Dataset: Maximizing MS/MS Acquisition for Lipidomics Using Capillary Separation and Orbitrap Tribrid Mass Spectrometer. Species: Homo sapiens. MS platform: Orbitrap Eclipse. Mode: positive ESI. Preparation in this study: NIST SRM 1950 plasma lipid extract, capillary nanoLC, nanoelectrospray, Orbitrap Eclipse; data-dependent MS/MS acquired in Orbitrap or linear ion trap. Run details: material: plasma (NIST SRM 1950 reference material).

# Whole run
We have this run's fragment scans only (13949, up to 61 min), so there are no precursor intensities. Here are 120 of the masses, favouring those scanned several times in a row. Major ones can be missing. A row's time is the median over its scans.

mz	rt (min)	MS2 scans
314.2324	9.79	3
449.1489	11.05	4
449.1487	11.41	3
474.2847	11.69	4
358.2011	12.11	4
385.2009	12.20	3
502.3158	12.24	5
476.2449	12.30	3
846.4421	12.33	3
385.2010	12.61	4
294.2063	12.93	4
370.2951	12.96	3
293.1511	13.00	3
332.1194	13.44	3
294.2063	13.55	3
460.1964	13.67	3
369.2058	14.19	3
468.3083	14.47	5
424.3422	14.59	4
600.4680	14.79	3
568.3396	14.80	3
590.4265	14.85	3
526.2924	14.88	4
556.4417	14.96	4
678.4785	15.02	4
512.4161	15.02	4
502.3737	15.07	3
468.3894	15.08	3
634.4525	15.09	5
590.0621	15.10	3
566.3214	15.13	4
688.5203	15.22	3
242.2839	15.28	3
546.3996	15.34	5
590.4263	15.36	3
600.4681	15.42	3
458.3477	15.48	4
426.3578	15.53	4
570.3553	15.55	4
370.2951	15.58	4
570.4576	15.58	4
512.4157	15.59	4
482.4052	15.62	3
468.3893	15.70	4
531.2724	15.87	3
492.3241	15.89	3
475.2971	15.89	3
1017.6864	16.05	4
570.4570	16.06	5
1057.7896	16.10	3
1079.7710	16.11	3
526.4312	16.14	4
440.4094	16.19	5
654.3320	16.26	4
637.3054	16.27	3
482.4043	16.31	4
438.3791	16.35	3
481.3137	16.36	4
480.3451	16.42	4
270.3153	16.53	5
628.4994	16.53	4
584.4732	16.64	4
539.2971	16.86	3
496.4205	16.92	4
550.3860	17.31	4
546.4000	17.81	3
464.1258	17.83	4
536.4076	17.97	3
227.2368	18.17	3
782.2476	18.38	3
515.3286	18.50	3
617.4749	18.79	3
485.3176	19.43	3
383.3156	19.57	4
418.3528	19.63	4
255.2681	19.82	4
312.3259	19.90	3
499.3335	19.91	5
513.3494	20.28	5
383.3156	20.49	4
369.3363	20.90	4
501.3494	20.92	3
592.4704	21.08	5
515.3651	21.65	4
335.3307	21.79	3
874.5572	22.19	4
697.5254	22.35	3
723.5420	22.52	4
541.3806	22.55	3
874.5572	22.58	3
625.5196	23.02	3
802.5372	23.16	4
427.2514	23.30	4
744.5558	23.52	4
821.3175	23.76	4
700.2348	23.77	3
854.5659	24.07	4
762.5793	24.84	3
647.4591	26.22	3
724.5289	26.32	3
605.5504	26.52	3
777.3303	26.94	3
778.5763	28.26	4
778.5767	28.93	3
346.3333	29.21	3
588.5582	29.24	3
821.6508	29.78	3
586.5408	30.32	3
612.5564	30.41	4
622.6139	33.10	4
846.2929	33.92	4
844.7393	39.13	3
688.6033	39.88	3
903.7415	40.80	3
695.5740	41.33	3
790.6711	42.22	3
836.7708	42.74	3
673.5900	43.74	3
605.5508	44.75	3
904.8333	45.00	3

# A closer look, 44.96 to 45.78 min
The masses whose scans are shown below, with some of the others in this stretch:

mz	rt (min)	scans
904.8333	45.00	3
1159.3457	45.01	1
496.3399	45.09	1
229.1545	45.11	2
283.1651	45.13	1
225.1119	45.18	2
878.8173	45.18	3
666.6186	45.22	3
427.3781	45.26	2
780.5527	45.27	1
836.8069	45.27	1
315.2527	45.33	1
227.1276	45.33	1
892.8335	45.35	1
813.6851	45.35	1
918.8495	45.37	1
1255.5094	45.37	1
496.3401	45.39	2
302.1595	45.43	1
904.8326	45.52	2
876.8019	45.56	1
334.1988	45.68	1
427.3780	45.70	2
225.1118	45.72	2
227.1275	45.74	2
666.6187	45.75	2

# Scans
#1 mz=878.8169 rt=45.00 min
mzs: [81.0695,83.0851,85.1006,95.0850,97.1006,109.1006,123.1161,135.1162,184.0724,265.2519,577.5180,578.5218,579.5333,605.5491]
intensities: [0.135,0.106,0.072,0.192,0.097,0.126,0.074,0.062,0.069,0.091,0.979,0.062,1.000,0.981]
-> Lipid: TG 52:1 (C55H104O6, [M+NH4]+).
Peak assignments:
605.5491 C39H73O4+
579.5333 C37H71O4+
577.5180 C37H69O4+
265.2519 C18H33O+
135.1162 C10H15+
123.1161 C9H15+
109.1006 C8H13+
97.1006 C7H13+
95.0850 C7H11+
85.1006 C6H13+
83.0851 C6H11+
81.0695 C6H9+

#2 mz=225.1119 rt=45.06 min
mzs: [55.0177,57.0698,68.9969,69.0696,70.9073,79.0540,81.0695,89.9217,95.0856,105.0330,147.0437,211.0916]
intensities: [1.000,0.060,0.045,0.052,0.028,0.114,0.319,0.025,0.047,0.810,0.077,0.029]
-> The ion is C12H17O4+.
Peak assignments:
147.0437 C9H7O2+
105.0330 C7H5O+
95.0856 C7H11+
81.0695 C6H9+
79.0540 C6H7+
69.0696 C5H9+
68.9969 C3HO2+
57.0698 C4H9+
55.0177 C3H3O+

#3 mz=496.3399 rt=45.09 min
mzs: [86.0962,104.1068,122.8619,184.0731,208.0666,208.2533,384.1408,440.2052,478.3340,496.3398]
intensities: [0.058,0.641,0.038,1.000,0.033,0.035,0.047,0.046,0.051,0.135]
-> LPC 16:0, C24H50NO7P, [M+H]+; lysophosphatidylcholine by its class-specific fragments. Branching and the place of the chain on the backbone are not determined.
Peak assignments:
496.3398 C24H51NO7P+ precursor
184.0731 C5H15NO4P+
104.1068 C5H14NO+
86.0962 C5H12N+

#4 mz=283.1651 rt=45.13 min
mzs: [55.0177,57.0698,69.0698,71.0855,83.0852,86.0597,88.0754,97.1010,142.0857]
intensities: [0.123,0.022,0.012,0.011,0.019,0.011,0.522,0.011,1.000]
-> Best ion formula, uncertain: C14H23N2O4+.
Peak assignments:
142.0857 C7H12NO2+
88.0754 C4H10NO+
55.0177 C3H3O+

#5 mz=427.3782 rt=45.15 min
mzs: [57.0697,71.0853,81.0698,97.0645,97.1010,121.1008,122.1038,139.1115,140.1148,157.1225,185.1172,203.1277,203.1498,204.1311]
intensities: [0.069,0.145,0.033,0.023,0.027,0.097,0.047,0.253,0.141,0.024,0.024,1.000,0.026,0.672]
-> Likely formula C26H50O4 ([M+H]+, ion C26H51O4+). Class: Fatty Acyls.
Peak assignments:
203.1277 C10H19O4+
139.1115 C9H15O+
121.1008 C9H13+
71.0853 C5H11+
57.0697 C4H9+

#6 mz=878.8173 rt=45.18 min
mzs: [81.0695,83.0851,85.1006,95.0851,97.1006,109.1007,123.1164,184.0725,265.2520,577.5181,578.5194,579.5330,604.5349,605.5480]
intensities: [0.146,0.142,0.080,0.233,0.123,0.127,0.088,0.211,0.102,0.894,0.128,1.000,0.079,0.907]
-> [M+NH4]+ of TG 52:1, C55H104O6 (rule-based lipid annotation). Only the total of carbons and double bonds is known.
Peak assignments:
605.5480 C39H73O4+
579.5330 C37H71O4+
577.5181 C37H69O4+
265.2520 C18H33O+
123.1164 C9H15+
109.1007 C8H13+
97.1006 C7H13+
95.0851 C7H11+
85.1006 C6H13+
83.0851 C6H11+
81.0695 C6H9+

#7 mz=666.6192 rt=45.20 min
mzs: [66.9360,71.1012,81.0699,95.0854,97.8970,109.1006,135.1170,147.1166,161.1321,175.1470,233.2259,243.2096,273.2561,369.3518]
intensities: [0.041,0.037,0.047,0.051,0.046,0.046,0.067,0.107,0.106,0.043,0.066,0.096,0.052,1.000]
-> Fragments are those of a cholesteryl ester. Mass fits CE 18:2, C45H76O2, as [M+NH4]+.
Peak assignments:
369.3518 C27H45+
273.2561 C20H33+
243.2096 C18H27+
233.2259 C17H29+
175.1470 C13H19+
161.1321 C12H17+
147.1166 C11H15+
135.1170 C10H15+
109.1006 C8H13+
95.0854 C7H11+
81.0699 C6H9+

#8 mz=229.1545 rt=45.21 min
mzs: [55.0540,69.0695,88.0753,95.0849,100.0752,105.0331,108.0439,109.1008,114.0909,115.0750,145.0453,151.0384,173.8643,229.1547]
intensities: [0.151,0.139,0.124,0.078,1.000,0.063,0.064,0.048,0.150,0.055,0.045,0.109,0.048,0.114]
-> Best ion formula, uncertain: C11H21N2O3+.
Peak assignments:
229.1547 C11H21N2O3+ precursor
115.0750 C6H11O2+
114.0909 C6H12NO+
109.1008 C8H13+
108.0439 C6H6NO+
105.0331 C7H5O+
100.0752 C5H10NO+
95.0849 C7H11+
88.0753 C4H10NO+
69.0695 C5H9+
55.0540 C4H7+

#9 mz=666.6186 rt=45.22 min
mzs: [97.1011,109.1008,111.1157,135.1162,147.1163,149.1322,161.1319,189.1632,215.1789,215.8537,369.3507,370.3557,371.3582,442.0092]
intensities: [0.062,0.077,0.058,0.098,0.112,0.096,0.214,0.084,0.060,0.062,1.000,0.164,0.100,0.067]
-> Lipid: CE 18:2 (C45H76O2, [M+NH4]+).
Peak assignments:
369.3507 C27H45+
215.1789 C16H23+
189.1632 C14H21+
161.1319 C12H17+
149.1322 C11H17+
147.1163 C11H15+
135.1162 C10H15+
111.1157 C8H15+
109.1008 C8H13+
97.1011 C7H13+

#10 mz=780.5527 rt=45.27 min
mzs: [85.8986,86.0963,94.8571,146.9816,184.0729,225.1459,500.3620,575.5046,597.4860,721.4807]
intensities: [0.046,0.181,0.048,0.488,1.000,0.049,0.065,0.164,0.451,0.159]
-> The ion is C42H80NNaO8P+. Class: Glycerophospholipids.
Peak assignments:
597.4860 C39H65O4+
575.5046 C40H65NO+•
225.1459 C11H22NaO3+
146.9816 C2H5NaO4P+
86.0963 C5H12N+

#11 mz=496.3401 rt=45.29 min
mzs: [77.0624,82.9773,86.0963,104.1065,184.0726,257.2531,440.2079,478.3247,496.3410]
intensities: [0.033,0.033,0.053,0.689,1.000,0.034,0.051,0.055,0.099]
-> [M+H]+ of LPC 16:0, C24H50NO7P (rule-based lipid annotation).
Peak assignments:
496.3410 C24H51NO7P+ precursor
184.0726 C5H15NO4P+
104.1065 C5H14NO+
86.0963 C5H12N+

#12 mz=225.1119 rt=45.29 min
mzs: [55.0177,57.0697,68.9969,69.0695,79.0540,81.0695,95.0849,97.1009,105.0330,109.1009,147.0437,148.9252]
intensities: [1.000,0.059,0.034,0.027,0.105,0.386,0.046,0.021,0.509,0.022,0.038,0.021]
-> The ion is C12H17O4+.
Peak assignments:
105.0330 C7H5O+
95.0849 C7H11+
81.0695 C6H9+
79.0540 C6H7+
57.0697 C4H9+
55.0177 C3H3O+

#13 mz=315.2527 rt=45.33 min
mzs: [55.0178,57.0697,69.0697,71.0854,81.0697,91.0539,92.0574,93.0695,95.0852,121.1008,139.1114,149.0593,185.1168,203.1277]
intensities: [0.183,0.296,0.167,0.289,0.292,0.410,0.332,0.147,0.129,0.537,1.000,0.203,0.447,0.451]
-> Likely formula C18H34O4 ([M+H]+, ion C18H35O4+).
Candidates for C18H34O4 [M+H]+, with the chance of each:
Dibutyl sebacate, CCCCOC(=O)CCCCCCCCC(=O)OCCCC (48%)
dibutyl 2-hexylbutanedioate, CCCCCCC(CC(=O)OCCCC)C(=O)OCCCC (4%)
bis(2-methylpropyl) 2-hexylbutanedioate, CCCCCCC(CC(=O)OCC(C)C)C(=O)OCC(C)C (4%)
not listed (44%)
Peak assignments:
203.1277 C10H19O4+
185.1168 C10H17O3+
139.1114 C9H15O+
121.1008 C9H13+
95.0852 C7H11+
93.0695 C7H9+
91.0539 C7H7+
81.0697 C6H9+
71.0854 C5H11+
69.0697 C5H9+
57.0697 C4H9+
55.0178 C3H3O+

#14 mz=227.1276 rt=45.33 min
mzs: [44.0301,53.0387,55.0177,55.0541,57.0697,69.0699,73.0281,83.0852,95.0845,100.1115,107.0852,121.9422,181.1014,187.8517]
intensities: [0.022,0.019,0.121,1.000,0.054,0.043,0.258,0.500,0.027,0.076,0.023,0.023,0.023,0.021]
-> Likely formula C12H18O4 ([M+H]+, ion C12H19O4+).
Candidates for C12H18O4 [M+H]+, with the chance of each:
1,6-Bis(acryloyloxy)hexane, C=CC(=O)OCCCCCCOC(=O)C=C (48%)
(3-methyl-5-prop-2-enoyloxypentyl) prop-2-enoate, C=CC(=O)OCCC(C)CCOC(=O)C=C (7%)
2-prop-2-enoyloxyhexyl prop-2-enoate, C=CC(=O)OCC(CCCC)OC(=O)C=C (4%)
5-prop-2-enoyloxyhexyl prop-2-enoate, C=CC(=O)OCCCCC(C)OC(=O)C=C (4%)
not listed (37%)
Peak assignments:
83.0852 C6H11+
73.0281 C3H5O2+
69.0699 C5H9+
57.0697 C4H9+
55.0541 C4H7+
55.0177 C3H3O+

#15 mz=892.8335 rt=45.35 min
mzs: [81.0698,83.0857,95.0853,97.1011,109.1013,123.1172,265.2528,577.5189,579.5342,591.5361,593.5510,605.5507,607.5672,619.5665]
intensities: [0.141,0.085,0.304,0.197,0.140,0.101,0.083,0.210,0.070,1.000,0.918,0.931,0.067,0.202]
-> Lipid: TG 53:1 (C56H106O6, [M+NH4]+).
Peak assignments:
619.5665 C40H75O4+
605.5507 C39H73O4+
579.5342 C37H71O4+
577.5189 C37H69O4+
265.2528 C18H33O+
123.1172 C9H15+
109.1013 C8H13+
97.1011 C7H13+
95.0853 C7H11+
83.0857 C6H11+
81.0698 C6H9+

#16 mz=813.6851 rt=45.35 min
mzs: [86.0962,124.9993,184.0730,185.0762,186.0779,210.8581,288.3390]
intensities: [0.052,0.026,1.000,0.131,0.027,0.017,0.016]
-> [M+H]+ of SM 42:2;O2, C47H93N2O6P (rule-based lipid annotation).
Peak assignments:
184.0730 C5H15NO4P+
86.0962 C5H12N+

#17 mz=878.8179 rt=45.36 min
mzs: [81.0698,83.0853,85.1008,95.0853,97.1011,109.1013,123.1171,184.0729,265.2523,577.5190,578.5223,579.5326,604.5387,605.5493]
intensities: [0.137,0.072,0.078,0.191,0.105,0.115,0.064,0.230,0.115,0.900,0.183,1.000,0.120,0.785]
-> triacylglycerol; TG 52:1; C55H104O6; [M+NH4]+. Only the total of carbons and double bonds is known.
Peak assignments:
605.5493 C39H73O4+
579.5326 C37H71O4+
577.5190 C37H69O4+
265.2523 C18H33O+
123.1171 C9H15+
109.1013 C8H13+
97.1011 C7H13+
95.0853 C7H11+
85.1008 C6H13+
83.0853 C6H11+
81.0698 C6H9+

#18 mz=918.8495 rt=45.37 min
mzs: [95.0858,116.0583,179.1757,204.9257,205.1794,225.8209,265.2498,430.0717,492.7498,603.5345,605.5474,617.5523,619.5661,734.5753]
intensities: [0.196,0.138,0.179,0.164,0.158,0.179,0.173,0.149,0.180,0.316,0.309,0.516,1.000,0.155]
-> Lipid: TG 55:2 (C58H108O6, [M+NH4]+).
Peak assignments:
619.5661 C40H75O4+
605.5474 C39H73O4+
603.5345 C39H71O4+
205.1794 C11H25O3+
95.0858 C7H11+

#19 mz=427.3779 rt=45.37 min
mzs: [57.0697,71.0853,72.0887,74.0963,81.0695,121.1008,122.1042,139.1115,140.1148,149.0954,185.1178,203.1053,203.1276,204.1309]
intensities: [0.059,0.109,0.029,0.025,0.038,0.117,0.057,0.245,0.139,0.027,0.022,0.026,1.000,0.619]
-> Likely formula C26H50O4 ([M+H]+, ion C26H51O4+). Class: Fatty Acyls.
Peak assignments:
203.1276 C10H19O4+
139.1115 C9H15O+
121.1008 C9H13+
71.0853 C5H11+
57.0697 C4H9+

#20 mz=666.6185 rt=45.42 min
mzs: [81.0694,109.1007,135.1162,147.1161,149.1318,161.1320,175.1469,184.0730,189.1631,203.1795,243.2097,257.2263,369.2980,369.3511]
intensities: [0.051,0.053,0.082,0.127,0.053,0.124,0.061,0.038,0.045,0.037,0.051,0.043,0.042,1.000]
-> Level 3: CE 18:2 | C45H76O2 | [M+NH4]+. The chain is known only by its carbons and double bonds.
Peak assignments:
369.3511 C27H45+
257.2263 C19H29+
243.2097 C18H27+
189.1631 C14H21+
175.1469 C13H19+
161.1320 C12H17+
149.1318 C11H17+
147.1161 C11H15+
135.1162 C10H15+
109.1007 C8H13+
81.0694 C6H9+

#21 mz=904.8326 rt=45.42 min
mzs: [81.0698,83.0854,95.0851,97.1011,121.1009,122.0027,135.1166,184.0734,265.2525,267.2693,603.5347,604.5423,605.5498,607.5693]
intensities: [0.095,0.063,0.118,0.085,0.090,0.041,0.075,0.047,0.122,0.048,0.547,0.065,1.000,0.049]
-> triacylglycerol; TG 54:2; C57H106O6; [M+NH4]+.
Peak assignments:
605.5498 C39H73O4+
603.5347 C39H71O4+
265.2525 C18H33O+
135.1166 C10H15+
121.1009 C9H13+
97.1011 C7H13+
95.0851 C7H11+
83.0854 C6H11+
81.0698 C6H9+

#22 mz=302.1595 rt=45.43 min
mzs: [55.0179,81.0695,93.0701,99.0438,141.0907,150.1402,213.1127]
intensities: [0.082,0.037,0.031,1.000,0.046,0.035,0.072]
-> Likely formula C14H20O6 ([M+NH4]+, ion C14H24NO6+).
Peak assignments:
141.0907 C8H13O2+
99.0438 C5H7O2+
55.0179 C3H3O+

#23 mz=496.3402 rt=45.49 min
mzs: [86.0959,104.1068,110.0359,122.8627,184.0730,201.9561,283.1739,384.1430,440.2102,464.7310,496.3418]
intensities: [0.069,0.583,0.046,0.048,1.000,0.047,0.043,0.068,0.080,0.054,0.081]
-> Fragments are those of a lysophosphatidylcholine. Mass fits LPC 16:0, C24H50NO7P, as [M+H]+.
Peak assignments:
496.3418 C24H51NO7P+ precursor
184.0730 C5H15NO4P+
104.1068 C5H14NO+
86.0959 C5H12N+

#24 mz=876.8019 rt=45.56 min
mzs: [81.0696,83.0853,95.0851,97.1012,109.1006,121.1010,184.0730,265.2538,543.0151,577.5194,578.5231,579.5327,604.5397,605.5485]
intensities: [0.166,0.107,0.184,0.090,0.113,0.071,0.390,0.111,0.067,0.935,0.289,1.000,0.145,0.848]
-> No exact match. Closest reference: TG 52:1 ([M+NH4]+ 878.8171), shifted by -2.0157 (-H2). That gives C55H102O6 ([M+NH4]+). Likely change: two fewer hydrogens (one more ring or double bond). The scaffold is a hypothesis.
Peak assignments:
605.5485 C39H73O4+
579.5327 C37H71O4+
577.5194 C37H69O4+
121.1010 C9H13+
109.1006 C8H13+
97.1012 C7H13+
95.0851 C7H11+
83.0853 C6H11+
81.0696 C6H9+

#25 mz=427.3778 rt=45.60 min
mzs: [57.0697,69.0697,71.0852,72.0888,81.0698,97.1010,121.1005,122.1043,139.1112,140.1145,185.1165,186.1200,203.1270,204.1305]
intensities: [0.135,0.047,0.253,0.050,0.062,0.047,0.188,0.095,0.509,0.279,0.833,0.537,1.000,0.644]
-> Likely formula C26H50O4 ([M+H]+, ion C26H51O4+). Class: Fatty Acyls.
Candidates for C26H50O4 [M+H]+, with the chance of each:
bis (2ethylhexyl) sebacate, CCCCC(CC)COC(=O)CCCCCCCCC(=O)OCC(CC)CCCC (10%)
Dioctyl sebacate, CCCCCCCCOC(=O)CCCCCCCCC(=O)OCCCCCCCC (10%)
bis(6-methylheptyl) decanedioate, CC(C)CCCCCOC(=O)CCCCCCCCC(=O)OCCCCCC(C)C (3%)
not listed (77%)
Peak assignments:
203.1270 C10H19O4+
185.1165 C10H17O3+
139.1112 C9H15O+
121.1005 C9H13+
97.1010 C7H13+
81.0698 C6H9+
71.0852 C5H11+
69.0697 C5H9+
57.0697 C4H9+

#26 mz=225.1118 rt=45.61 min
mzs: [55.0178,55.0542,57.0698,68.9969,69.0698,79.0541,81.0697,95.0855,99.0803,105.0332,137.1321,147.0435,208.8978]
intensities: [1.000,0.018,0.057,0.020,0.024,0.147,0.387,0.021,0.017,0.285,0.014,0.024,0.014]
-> Likely formula C12H16O4 ([M+H]+, ion C12H17O4+).
Candidates for C12H16O4 [M+H]+, with the chance of each:
(2-prop-2-enoyloxycyclohexyl) prop-2-enoate, C=CC(=O)OC1CCCCC1OC(=O)C=C (10%)
(4-prop-2-enoyloxycyclohexyl) prop-2-enoate, C=CC(=O)OC1CCC(OC(=O)C=C)CC1 (8%)
(3-prop-2-enoyloxycyclohexyl) prop-2-enoate, C=CC(=O)OC1CCCC(OC(=O)C=C)C1 (3%)
not listed (79%)
Peak assignments:
105.0332 C7H5O+
81.0697 C6H9+
79.0541 C6H7+
57.0698 C4H9+
55.0178 C3H3O+

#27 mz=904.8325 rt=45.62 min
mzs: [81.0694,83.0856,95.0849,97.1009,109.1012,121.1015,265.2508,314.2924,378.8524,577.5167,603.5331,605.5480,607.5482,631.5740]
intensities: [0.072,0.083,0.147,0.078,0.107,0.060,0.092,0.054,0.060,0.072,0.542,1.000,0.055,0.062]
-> Level 3: TG 54:2 | C57H106O6 | [M+NH4]+.
Peak assignments:
605.5480 C39H73O4+
603.5331 C39H71O4+
577.5167 C37H69O4+
121.1015 C9H13+
109.1012 C8H13+
97.1009 C7H13+
95.0849 C7H11+
83.0856 C6H11+
81.0694 C6H9+

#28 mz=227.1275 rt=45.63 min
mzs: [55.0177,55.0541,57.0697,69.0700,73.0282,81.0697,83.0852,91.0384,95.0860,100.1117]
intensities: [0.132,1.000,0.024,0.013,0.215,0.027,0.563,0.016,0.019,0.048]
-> Likely formula C12H18O4 ([M+H]+, ion C12H19O4+).
Candidates for C12H18O4 [M+H]+, with the chance of each:
1,6-Bis(acryloyloxy)hexane, C=CC(=O)OCCCCCCOC(=O)C=C (49%)
(3-methyl-5-prop-2-enoyloxypentyl) prop-2-enoate, C=CC(=O)OCCC(C)CCOC(=O)C=C (7%)
2-prop-2-enoyloxyhexyl prop-2-enoate, C=CC(=O)OCC(CCCC)OC(=O)C=C (4%)
5-prop-2-enoyloxyhexyl prop-2-enoate, C=CC(=O)OCCCCC(C)OC(=O)C=C (4%)
not listed (36%)
Peak assignments:
83.0852 C6H11+
73.0282 C3H5O2+
55.0541 C4H7+
55.0177 C3H3O+

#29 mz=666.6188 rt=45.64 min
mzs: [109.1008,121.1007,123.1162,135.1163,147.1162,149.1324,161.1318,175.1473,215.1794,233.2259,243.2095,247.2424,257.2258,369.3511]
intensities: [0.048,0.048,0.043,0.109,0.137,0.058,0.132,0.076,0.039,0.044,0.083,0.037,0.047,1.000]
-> Level 3: CE 18:2 | C45H76O2 | [M+NH4]+.
Peak assignments:
369.3511 C27H45+
257.2258 C19H29+
243.2095 C18H27+
233.2259 C17H29+
175.1473 C13H19+
161.1318 C12H17+
149.1324 C11H17+
147.1162 C11H15+
135.1163 C10H15+
123.1162 C9H15+
121.1007 C9H13+
109.1008 C8H13+

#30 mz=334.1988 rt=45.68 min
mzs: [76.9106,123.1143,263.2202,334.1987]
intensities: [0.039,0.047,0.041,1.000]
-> Best ion formula, uncertain: C17H29NNaO4+.

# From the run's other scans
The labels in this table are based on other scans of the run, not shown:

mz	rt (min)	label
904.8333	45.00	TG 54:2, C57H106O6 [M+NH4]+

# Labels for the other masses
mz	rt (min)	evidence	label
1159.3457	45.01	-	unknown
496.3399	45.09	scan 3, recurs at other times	LPC 16:0, C24H50NO7P [M+H]+ (perhaps background, or a peak's tail)
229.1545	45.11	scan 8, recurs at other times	tentatively C11H21N2O3+ (perhaps background, or a peak's tail)
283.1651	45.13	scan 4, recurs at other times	tentatively C14H23N2O4+ (perhaps background, or a peak's tail)
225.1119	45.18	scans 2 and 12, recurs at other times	C12H17O4+ (perhaps background, or a peak's tail)
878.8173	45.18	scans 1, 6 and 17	TG 52:1, C55H104O6 [M+NH4]+
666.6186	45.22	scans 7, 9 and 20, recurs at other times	CE 18:2, C45H76O2 [M+NH4]+ (perhaps background, or a peak's tail)
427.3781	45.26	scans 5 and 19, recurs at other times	probably C26H50O4 [M+H]+ (perhaps background, or a peak's tail)
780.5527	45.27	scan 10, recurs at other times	C42H80NNaO8P+ (perhaps background, or a peak's tail)
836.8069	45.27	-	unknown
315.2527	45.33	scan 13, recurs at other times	probably C18H34O4 [M+H]+ (perhaps background, or a peak's tail)
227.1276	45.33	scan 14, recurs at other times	probably C12H18O4 [M+H]+ (perhaps background, or a peak's tail)
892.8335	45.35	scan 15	TG 53:1, C56H106O6 [M+NH4]+
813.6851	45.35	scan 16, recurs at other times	SM 42:2;O2, C47H93N2O6P [M+H]+ (perhaps background, or a peak's tail)
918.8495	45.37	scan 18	TG 55:2, C58H108O6 [M+NH4]+
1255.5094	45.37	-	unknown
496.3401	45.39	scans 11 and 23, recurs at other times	LPC 16:0, C24H50NO7P [M+H]+ (perhaps background, or a peak's tail)
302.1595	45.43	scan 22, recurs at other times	probably C14H20O6 [M+NH4]+ (perhaps background, or a peak's tail)
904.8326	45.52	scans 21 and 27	TG 54:2, C57H106O6 [M+NH4]+
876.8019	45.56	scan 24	probably C55H102O6 [M+NH4]+
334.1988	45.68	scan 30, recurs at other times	tentatively C17H29NNaO4+ (perhaps background, or a peak's tail)
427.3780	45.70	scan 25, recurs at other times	probably C26H50O4 [M+H]+ (perhaps background, or a peak's tail)
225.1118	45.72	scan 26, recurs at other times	probably C12H16O4 [M+H]+ (perhaps background, or a peak's tail)
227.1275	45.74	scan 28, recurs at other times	probably C12H18O4 [M+H]+ (perhaps background, or a peak's tail)
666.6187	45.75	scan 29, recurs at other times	CE 18:2, C45H76O2 [M+NH4]+ (perhaps background, or a peak's tail)